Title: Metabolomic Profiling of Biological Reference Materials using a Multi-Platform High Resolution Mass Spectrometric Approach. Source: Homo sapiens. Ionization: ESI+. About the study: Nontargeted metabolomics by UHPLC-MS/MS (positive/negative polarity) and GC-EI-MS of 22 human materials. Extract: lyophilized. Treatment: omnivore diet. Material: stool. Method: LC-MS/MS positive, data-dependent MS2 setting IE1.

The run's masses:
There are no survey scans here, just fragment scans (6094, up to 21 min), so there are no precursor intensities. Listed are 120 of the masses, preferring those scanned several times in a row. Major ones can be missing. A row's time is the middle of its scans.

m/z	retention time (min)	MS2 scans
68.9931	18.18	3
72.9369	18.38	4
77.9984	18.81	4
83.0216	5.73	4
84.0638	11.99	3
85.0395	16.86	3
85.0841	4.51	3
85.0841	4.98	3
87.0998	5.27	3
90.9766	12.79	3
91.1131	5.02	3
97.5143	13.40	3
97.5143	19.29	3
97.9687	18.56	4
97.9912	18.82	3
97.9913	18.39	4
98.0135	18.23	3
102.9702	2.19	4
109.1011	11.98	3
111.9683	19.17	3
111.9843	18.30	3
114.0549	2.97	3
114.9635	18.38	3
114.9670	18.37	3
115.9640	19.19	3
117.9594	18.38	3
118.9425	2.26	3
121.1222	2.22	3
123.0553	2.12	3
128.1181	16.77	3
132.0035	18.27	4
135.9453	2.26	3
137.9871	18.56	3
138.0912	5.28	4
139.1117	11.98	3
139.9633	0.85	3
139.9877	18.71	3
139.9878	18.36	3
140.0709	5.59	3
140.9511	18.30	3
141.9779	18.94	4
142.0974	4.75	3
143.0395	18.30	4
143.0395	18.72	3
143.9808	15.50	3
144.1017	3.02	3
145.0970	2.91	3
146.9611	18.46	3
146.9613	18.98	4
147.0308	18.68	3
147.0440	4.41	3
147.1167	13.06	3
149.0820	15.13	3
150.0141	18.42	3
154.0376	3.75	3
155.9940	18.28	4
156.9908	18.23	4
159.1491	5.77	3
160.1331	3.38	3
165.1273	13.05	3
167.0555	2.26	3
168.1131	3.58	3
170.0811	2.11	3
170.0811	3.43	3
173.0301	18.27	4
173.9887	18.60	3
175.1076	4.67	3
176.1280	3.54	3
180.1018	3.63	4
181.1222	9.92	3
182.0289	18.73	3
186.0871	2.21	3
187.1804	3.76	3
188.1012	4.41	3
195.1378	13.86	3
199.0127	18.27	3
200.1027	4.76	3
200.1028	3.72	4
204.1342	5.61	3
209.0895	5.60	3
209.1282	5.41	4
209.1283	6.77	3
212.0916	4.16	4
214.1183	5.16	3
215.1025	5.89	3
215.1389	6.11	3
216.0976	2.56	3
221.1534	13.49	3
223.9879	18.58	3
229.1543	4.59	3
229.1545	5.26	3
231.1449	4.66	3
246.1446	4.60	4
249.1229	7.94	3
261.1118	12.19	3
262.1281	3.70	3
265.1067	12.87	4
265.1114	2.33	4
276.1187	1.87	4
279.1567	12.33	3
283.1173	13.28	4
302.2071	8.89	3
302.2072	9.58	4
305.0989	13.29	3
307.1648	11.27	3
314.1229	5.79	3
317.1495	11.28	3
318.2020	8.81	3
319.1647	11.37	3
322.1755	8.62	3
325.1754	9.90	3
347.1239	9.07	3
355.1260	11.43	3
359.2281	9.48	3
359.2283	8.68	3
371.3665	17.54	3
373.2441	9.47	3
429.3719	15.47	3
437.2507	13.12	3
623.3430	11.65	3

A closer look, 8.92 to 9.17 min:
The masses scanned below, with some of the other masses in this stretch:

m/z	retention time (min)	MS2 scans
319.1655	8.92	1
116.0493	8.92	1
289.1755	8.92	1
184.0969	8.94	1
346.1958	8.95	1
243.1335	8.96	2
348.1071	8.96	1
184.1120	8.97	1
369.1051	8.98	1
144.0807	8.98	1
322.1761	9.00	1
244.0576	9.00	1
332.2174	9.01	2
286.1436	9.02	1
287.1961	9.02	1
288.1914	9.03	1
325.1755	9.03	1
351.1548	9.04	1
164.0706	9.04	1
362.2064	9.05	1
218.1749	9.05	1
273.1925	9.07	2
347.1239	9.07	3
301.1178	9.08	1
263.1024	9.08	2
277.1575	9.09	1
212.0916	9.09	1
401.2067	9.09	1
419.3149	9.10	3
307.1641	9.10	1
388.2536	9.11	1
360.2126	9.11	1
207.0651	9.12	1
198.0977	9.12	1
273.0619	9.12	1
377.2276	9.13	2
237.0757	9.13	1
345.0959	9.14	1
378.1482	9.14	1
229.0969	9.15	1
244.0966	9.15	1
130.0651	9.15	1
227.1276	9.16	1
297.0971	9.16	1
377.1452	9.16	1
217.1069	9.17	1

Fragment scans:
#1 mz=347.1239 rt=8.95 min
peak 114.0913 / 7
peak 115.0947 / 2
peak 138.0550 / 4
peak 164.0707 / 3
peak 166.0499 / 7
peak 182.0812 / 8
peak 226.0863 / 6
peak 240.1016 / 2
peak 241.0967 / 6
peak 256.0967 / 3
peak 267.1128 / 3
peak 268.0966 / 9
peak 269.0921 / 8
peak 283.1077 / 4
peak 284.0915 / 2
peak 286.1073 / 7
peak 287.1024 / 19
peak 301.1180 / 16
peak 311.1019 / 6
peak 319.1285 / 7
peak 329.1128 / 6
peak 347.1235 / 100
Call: Ion C17H19N2O6+, likely [M+H]+ of C17H18N2O6; structure open. Estimated probability 0.80.
Assigned peaks:
  347.1235 C17H19N2O6+ (precursor)
  329.1128 C17H17N2O5+ (loss of H2O)
  319.1285 C16H19N2O5+ (loss of CO)
  311.1019 C17H15N2O4+ (loss of 2 H2O)
  301.1180 C16H17N2O4+ (loss of CH2O2)
  287.1024 C15H15N2O4+ (loss of C2H4O2)
  286.1073 C16H16NO4+ (loss of CH3NO2)
  284.0915 C16H14NO4+ (loss of CH5NO2)
  283.1077 C16H15N2O3+ (loss of CH2O2 + H2O)
  269.0921 C15H13N2O3+ (loss of C2H6O3)
  268.0966 C16H14NO3+ (loss of CH5NO3)
  267.1128 C16H15N2O2+ (loss of CH4O4)
  256.0967 C15H14NO3+ (loss of C2H5NO3)
  241.0967 C14H13N2O2+ (loss of C3H6O4)
  240.1016 C15H14NO2+ (loss of C2H5NO4)
  226.0863 C14H12NO2+ (loss of C3H7NO4)
  182.0812 C9H12NO3+ (loss of C8H7NO3)
  166.0499 C8H8NO3+ (loss of C9H11NO3)
  164.0707 C9H10NO2+ (loss of C8H9NO4)
  138.0550 C7H8NO2+
  114.0913 C6H12NO+

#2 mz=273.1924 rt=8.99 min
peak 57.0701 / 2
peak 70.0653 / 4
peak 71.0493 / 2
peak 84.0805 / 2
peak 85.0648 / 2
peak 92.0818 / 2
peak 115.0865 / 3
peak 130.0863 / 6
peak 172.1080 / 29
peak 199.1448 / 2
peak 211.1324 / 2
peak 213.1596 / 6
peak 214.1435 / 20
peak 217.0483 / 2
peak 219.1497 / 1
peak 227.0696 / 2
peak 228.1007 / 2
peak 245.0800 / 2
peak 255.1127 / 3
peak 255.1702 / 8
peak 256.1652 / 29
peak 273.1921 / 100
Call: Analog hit: a known compound | CCCCC(=O)NCCCCN=C(N)N | [M+H]+ | delta +58.0055 | +C2H2O2. So [M+H]+ of C12H24N4O3. The formula is firmer than the structure.
Assigned peaks:
  273.1921 C12H25N4O3+ (precursor)
  256.1652 C12H22N3O3+ (loss of NH3)
  214.1435 C11H20NO3+ (loss of CH5N3)
  213.1596 C11H21N2O2+ (loss of CH4N2O)
  172.1080 C7H14N3O2+ (loss of C5H11NO)
  130.0863 C6H12NO2+ (loss of C6H13N3O)
  115.0865 C5H11N2O+ (loss of C7H14N2O2)
  85.0648 C5H9O+ (loss of C7H16N4O2)
  57.0701 C4H9+

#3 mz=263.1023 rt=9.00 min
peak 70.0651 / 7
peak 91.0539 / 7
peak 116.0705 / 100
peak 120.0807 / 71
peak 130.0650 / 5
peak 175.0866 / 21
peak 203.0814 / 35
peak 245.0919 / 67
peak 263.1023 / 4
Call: [M+H]+ of C13H14N2O4; a weak lead is O=C(O)CC1NC(=O)C(Cc2ccccc2)NC1=O or something close to it. Estimated probability 0.66. Class: Carboxylic acids and derivatives.
Assigned peaks:
  263.1023 C13H15N2O4+ (precursor)
  245.0919 C13H13N2O3+ (loss of H2O)
  203.0814 C11H11N2O2+ (loss of C2H4O2)
  175.0866 C10H11N2O+ (loss of C3H4O3)
  130.0650 C9H8N+ (loss of C4H7NO4)
  120.0807 C8H10N+ (loss of C5H5NO4)
  116.0705 C5H10NO2+ (loss of C8H5NO2)
  91.0539 C7H7+ (loss of C6H8N2O4)
  70.0651 C4H8N+ (loss of C9H7NO4)

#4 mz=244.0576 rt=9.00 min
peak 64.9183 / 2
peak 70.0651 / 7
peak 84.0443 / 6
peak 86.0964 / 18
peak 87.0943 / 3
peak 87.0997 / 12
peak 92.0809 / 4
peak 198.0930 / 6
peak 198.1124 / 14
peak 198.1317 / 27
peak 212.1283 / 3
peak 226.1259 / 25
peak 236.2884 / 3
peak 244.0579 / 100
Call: Composition C11H11NNaO4+; not identified further. Another ion of the same compound would help confirm this.

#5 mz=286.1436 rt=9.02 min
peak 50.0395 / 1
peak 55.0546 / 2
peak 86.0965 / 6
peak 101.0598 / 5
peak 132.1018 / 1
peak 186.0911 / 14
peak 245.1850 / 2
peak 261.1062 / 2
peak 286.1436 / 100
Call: Composition C17H20NO3+; not identified further. Estimated probability 1.00.
Assigned peaks:
  286.1436 C17H20NO3+ (precursor)
  186.0911 C12H12NO+ (loss of C5H8O2)
  132.1018 C6H14NO2+ (loss of C11H6O)
  101.0598 C5H9O2+ (loss of C12H11NO)
  86.0965 C5H12N+
  55.0546 C4H7+

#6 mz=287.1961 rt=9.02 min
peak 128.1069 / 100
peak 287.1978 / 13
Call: Ion C14H27N2O4+, likely [M+H]+ of C14H26N2O4; structure open. Estimated probability 0.95. Class: Carboxylic acids and derivatives.
Assigned peaks:
  287.1978 C14H27N2O4+ (precursor)
  128.1069 C7H14NO+ (loss of C7H13NO3)

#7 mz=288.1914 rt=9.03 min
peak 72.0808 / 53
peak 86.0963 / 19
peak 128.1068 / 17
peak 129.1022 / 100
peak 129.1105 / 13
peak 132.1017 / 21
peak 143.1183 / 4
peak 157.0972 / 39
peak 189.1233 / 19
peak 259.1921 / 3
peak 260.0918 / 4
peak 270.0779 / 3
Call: Ion C13H26N3O4+, likely [M+H]+ of C13H25N3O4; structure open. Estimated probability 0.97. Class: Carboxylic acids and derivatives.
Assigned peaks:
  189.1233 C8H17N2O3+ (loss of C5H9NO)
  157.0972 C7H13N2O2+ (loss of C6H13NO2)
  143.1183 C7H15N2O+ (loss of C6H11NO3)
  132.1017 C6H14NO2+ (loss of C7H12N2O2)
  129.1022 C6H13N2O+ (loss of C7H13NO3)
  128.1068 C7H14NO+ (loss of C6H12N2O3)
  86.0963 C5H12N+
  72.0808 C4H10N+
Structure candidates for C13H25N3O4 [M+H]+, most likely first:
  Gly-Val-Leu, CC(C)CC(NC(=O)C(NC(=O)CN)C(C)C)C(=O)O 0.32
  Gly-Val-Ile, CCC(C)C(NC(=O)C(NC(=O)CN)C(C)C)C(=O)O 0.07
  other 0.61

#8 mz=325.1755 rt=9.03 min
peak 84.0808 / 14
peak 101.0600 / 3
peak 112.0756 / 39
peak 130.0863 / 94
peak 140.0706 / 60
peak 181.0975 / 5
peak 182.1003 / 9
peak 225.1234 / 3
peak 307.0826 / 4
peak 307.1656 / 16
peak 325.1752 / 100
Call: Tentative composition C16H25N2O5+. Estimated probability 0.63.
Assigned peaks:
  325.1752 C16H25N2O5+ (precursor)
  307.1656 C16H23N2O4+ (loss of H2O)
  181.0975 C9H13N2O2+ (loss of C7H12O3)
  140.0706 C7H10NO2+ (loss of C9H15NO3)
  130.0863 C6H12NO2+ (loss of C10H13NO3)
  112.0756 C6H10NO+
  84.0808 C5H10N+

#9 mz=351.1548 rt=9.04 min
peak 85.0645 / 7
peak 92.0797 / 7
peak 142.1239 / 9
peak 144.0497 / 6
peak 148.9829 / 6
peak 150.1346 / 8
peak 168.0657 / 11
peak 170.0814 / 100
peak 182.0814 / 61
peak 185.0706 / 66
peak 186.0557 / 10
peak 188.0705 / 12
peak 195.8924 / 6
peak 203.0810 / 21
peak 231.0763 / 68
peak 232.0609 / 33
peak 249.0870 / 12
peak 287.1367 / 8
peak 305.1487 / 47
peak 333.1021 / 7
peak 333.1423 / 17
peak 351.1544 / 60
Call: Composition C17H23N2O6+; not identified further. Estimated probability 0.92. Class: Carboxylic acids and derivatives.
Assigned peaks:
  351.1544 C17H23N2O6+ (precursor)
  305.1487 C16H21N2O4+ (loss of CH2O2)
  249.0870 C12H13N2O4+ (loss of C5H10O2)
  232.0609 C12H10NO4+ (loss of C5H13NO2)
  231.0763 C12H11N2O3+ (loss of C5H12O3)
  203.0810 C11H11N2O2+ (loss of C6H12O4)
  188.0705 C11H10NO2+ (loss of C6H13NO4)
  186.0557 C11H8NO2+ (loss of C6H15NO4)
  185.0706 C11H9N2O+ (loss of C6H14O5)
  182.0814 C9H12NO3+ (loss of C8H11NO3)
  170.0814 C8H12NO3+ (loss of C9H11NO3)
  168.0657 C8H10NO3+ (loss of C9H13NO3)
  148.9829 C2HN2O6+
  85.0645 C5H9O+

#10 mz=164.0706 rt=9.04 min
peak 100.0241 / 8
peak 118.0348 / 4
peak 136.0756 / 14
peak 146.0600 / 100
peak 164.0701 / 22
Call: Composition C9H10NO2+; not identified further. Estimated probability 1.00.
Assigned peaks:
  164.0701 C9H10NO2+ (precursor)
  146.0600 C9H8NO+ (loss of H2O)
  136.0756 C8H10NO+ (loss of CO)

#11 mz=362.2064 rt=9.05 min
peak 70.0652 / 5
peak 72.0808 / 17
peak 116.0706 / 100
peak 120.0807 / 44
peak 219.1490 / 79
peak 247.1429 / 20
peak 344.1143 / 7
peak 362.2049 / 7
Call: [M+H]+ of C19H27N3O4; a weak lead is Phe-Val-Pro, CC(C)C(NC(=O)C(N)Cc1ccccc1)C(=O)N1CCCC1C(=O)O or something close to it. Estimated probability 0.51. Class: Carboxylic acids and derivatives.
Assigned peaks:
  362.2049 C19H28N3O4+ (precursor)
  219.1490 C13H19N2O+ (loss of C6H9NO3)
  120.0807 C8H10N+
  116.0706 C5H10NO2+
  72.0808 C4H10N+
  70.0652 C4H8N+
Structure candidates for C19H27N3O4 [M+H]+, most likely first:
  Phe-Val-Pro, CC(C)C(NC(=O)C(N)Cc1ccccc1)C(=O)N1CCCC1C(=O)O 0.09
  Val-Phe-Pro, CC(C)C(N)C(=O)NC(Cc1ccccc1)C(=O)N1CCCC1C(=O)O 0.07
  other 0.84

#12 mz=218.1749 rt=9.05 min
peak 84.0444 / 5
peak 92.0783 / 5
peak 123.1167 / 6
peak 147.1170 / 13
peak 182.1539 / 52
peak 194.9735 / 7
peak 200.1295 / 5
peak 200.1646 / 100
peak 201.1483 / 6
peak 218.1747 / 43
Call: Ion C11H24NO3+, likely [M+H]+ of C11H23NO3; structure open. Estimated probability 0.94.
Assigned peaks:
  218.1747 C11H24NO3+ (precursor)
  201.1483 C11H21O3+ (loss of NH3)
  200.1646 C11H22NO2+ (loss of H2O)
  182.1539 C11H20NO+ (loss of 2 H2O)
  147.1170 C11H15+
  123.1167 C9H15+
  84.0444 C4H6NO+
Structure candidates for C11H23NO3 [M+H]+, most likely first:
  11-amino-10-hydroxyundecanoic acid, NCC(O)CCCCCCCCC(=O)O 0.20
  other 0.80

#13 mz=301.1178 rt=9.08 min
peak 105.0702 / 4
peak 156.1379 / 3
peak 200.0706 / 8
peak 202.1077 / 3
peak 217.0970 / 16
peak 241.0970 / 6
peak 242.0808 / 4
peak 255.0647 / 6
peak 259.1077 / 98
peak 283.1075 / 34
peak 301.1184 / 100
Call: Composition C16H17N2O4+; not identified further. Estimated probability 1.00. Class: Benzene and substituted derivatives.
Assigned peaks:
  301.1184 C16H17N2O4+ (precursor)
  283.1075 C16H15N2O3+ (loss of H2O)
  259.1077 C14H15N2O3+ (loss of C2H2O)
  255.0647 C15H11O4+ (loss of CH6N2)
  242.0808 C14H12NO3+ (loss of C2H5NO)
  241.0970 C14H13N2O2+ (loss of C2H4O2)
  217.0970 C12H13N2O2+ (loss of C4H4O2)
  200.0706 C12H10NO2+ (loss of C4H7NO2)
  105.0702 C8H9+ (loss of C8H8N2O4)

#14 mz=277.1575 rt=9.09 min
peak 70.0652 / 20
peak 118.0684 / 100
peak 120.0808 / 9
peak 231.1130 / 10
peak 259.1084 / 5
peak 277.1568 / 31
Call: Ion C12H25N2O3S+, likely [M+H]+ of C12H24N2O3S; structure open. Estimated probability 0.93. Class: Carboxylic acids and derivatives.
Assigned peaks:
  277.1568 C12H25N2O3S+ (precursor)
  120.0808 C8H10N+
  118.0684 C5H12NS+ (loss of C7H13NO3)
  70.0652 C4H8N+
Structure candidates for C12H24N2O3S [M+H]+, most likely first:
  CCC(C)C(NC(=O)C(CCSC)NC)C(=O)O (in silico) 0.15
  CNC(CCSC)C(=O)NC(CC(C)C)C(=O)O (in silico) 0.04
  other 0.81

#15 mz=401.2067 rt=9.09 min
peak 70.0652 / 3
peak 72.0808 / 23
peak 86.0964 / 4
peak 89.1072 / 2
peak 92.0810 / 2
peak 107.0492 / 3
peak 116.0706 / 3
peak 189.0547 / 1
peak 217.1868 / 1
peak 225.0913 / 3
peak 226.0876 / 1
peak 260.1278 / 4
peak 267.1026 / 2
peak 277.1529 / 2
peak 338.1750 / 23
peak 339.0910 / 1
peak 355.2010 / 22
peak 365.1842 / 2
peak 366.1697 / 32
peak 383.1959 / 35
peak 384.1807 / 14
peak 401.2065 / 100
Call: Ion C22H29N2O5+, likely [M+H]+ of C22H28N2O5; structure open. Estimated probability 0.85.
Assigned peaks:
  401.2065 C22H29N2O5+ (precursor)
  384.1807 C22H26NO5+ (loss of NH3)
  383.1959 C22H27N2O4+ (loss of H2O)
  366.1697 C22H24NO4+ (loss of H2O + NH3)
  355.2010 C21H27N2O3+ (loss of CH2O2)
  338.1750 C21H24NO3+ (loss of CH5NO2)
  260.1278 C15H18NO3+ (loss of C7H11NO2)
  225.0913 C15H13O2+ (loss of C7H16N2O3)
  116.0706 C5H10NO2+
  107.0492 C7H7O+
  89.1072 C4H13N2+
  86.0964 C5H12N+
  72.0808 C4H10N+
  70.0652 C4H8N+

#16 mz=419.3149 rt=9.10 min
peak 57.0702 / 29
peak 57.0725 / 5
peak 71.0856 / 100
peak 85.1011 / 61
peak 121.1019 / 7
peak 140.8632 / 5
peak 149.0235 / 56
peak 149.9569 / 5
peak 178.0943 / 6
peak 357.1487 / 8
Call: Ion C26H43O4+, likely [M+H]+ of C26H42O4; structure open. Estimated probability 0.96. Class: Benzene and substituted derivatives.
Assigned peaks:
  149.0235 C8H5O3+
  121.1019 C9H13+
  85.1011 C6H13+
  71.0856 C5H11+
  57.0702 C4H9+

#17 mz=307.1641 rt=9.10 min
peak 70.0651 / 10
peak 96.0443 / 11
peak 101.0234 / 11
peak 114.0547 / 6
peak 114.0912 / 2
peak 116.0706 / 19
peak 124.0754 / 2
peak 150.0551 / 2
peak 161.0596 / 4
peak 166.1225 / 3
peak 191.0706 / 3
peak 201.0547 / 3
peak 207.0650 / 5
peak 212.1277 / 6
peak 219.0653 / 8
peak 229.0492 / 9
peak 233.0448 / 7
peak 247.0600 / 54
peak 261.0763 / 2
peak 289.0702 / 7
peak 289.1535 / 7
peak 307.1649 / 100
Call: Losses from the precursor: H2O to 289.1535. Low-mass fragments fit 116.0706 C5H10NO2+, 114.0547 C5H8NO2+, 101.0234 C4H5O3+, 96.0443 C5H6NO+, 70.0651 C4H8N+. Possible markers: 70.0651 (proline immonium).

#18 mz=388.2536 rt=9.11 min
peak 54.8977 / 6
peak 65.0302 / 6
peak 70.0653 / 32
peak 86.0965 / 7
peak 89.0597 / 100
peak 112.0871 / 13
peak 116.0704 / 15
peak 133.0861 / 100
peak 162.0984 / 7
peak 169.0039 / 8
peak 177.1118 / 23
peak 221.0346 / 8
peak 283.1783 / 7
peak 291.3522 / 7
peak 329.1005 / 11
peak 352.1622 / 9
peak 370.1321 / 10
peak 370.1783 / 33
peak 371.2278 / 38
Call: Composition C16H38NO9+; not identified further. Estimated probability 0.97.
Assigned peaks:
  371.2278 C16H35O9+ (loss of NH3)
  177.1118 C8H17O4+
  133.0861 C6H13O3+
  89.0597 C4H9O2+

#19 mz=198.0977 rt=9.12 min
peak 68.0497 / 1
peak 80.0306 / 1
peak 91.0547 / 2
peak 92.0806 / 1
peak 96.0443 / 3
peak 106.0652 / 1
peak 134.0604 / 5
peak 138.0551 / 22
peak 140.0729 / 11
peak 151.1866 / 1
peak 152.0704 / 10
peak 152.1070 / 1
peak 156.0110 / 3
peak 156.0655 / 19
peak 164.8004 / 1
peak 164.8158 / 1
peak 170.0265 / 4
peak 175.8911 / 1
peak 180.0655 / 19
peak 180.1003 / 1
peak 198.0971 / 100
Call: Low-mass fragments fit 152.0704 C8H10NO2+.

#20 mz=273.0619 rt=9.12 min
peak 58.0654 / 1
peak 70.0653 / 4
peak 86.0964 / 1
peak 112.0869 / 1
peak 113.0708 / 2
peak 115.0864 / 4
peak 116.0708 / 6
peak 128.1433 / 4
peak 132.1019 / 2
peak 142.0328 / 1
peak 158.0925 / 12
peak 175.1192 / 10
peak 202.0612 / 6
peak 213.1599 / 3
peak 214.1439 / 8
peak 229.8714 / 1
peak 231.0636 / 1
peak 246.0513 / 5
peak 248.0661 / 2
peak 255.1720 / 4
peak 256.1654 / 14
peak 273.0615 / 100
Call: Losses from the precursor: HCN to 246.0513. Low-mass fragments fit 116.0708 C5H10NO2+, 115.0864 C5H11N2O+, 113.0708 C5H9N2O+, 86.0964 C5H12N+, 70.0653 C4H8N+, 58.0654 C3H8N+. Possible markers: 70.0653 (proline immonium).

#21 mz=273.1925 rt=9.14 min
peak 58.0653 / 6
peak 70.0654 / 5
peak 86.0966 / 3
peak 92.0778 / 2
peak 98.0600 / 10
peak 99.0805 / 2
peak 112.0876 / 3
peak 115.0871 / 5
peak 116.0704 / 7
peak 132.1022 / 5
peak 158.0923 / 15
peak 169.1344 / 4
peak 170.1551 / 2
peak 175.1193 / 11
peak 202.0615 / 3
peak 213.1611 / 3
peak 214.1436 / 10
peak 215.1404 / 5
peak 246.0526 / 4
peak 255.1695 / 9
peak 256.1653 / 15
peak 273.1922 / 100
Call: [M+H]+ of C12H24N4O3; a weak lead is Arg-C6:0, CCCCCC(=O)NC(CCCNC(=N)N)C(=O)O or something close to it. The candidate was generated in silico. Estimated probability 0.61. Class: Carboxylic acids and derivatives.
Assigned peaks:
  273.1922 C12H25N4O3+ (precursor)
  256.1653 C12H22N3O3+ (loss of NH3)
  214.1436 C11H20NO3+ (loss of CH5N3)
  175.1193 C6H15N4O2+ (loss of C6H10O)
  169.1344 C9H17N2O+ (loss of C3H8N2O2)
  158.0923 C6H12N3O2+ (loss of C6H13NO)
  132.1022 C6H14NO2+ (loss of C6H11N3O)
  116.0704 C5H10NO2+ (loss of C7H15N3O)
  115.0871 C5H11N2O+ (loss of C7H14N2O2)
  112.0876 C5H10N3+ (loss of C7H15NO3)
  99.0805 C6H11O+ (loss of C6H14N4O2)
  98.0600 C5H8NO+ (loss of C7H17N3O2)
  86.0966 C5H12N+ (loss of C7H13N3O3)
  70.0654 C4H8N+
  58.0653 C3H8N+

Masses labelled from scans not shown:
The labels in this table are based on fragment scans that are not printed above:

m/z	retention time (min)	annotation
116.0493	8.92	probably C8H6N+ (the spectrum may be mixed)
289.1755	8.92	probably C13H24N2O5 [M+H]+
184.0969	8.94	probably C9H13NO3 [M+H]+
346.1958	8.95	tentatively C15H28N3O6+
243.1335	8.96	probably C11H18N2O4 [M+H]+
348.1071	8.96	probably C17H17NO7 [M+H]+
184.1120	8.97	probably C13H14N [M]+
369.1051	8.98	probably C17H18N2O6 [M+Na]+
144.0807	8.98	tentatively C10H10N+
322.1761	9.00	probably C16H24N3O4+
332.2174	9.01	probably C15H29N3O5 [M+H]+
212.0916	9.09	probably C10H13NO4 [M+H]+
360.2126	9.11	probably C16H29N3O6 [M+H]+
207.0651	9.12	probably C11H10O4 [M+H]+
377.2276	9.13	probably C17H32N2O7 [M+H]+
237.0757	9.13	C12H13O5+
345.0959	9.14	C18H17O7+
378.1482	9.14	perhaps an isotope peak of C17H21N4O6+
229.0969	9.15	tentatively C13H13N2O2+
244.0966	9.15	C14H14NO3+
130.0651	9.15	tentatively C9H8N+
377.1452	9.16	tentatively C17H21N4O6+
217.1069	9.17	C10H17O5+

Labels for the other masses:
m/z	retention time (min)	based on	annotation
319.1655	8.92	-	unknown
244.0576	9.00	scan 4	probably C11H11NNaO4+
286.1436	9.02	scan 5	C17H20NO3+
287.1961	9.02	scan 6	probably C14H26N2O4 [M+H]+
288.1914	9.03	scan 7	probably C13H25N3O4 [M+H]+
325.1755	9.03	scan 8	tentatively C16H25N2O5+
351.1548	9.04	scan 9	C17H23N2O6+
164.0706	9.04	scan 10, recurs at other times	C9H10NO2+ (perhaps background, or a peak's tail)
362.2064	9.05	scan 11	tentatively Phe-Val-Pro or an isomer, C19H27N3O4 [M+H]+
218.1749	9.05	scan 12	probably C11H23NO3 [M+H]+
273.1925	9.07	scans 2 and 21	tentatively Arg-C6:0 or an isomer, C12H24N4O3 [M+H]+
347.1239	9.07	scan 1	probably C17H18N2O6 [M+H]+
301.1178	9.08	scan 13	C16H17N2O4+
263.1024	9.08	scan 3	tentatively O=C(O)CC1NC(=O)C(Cc2ccccc2)NC1=O or an isomer, C13H14N2O4 [M+H]+
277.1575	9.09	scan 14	probably C12H24N2O3S [M+H]+
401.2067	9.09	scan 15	probably C22H28N2O5 [M+H]+
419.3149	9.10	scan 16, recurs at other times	probably C26H42O4 [M+H]+ (perhaps background, or a peak's tail)
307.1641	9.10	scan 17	unknown
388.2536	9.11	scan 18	C16H38NO9+
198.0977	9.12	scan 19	unknown
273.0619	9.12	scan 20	unknown
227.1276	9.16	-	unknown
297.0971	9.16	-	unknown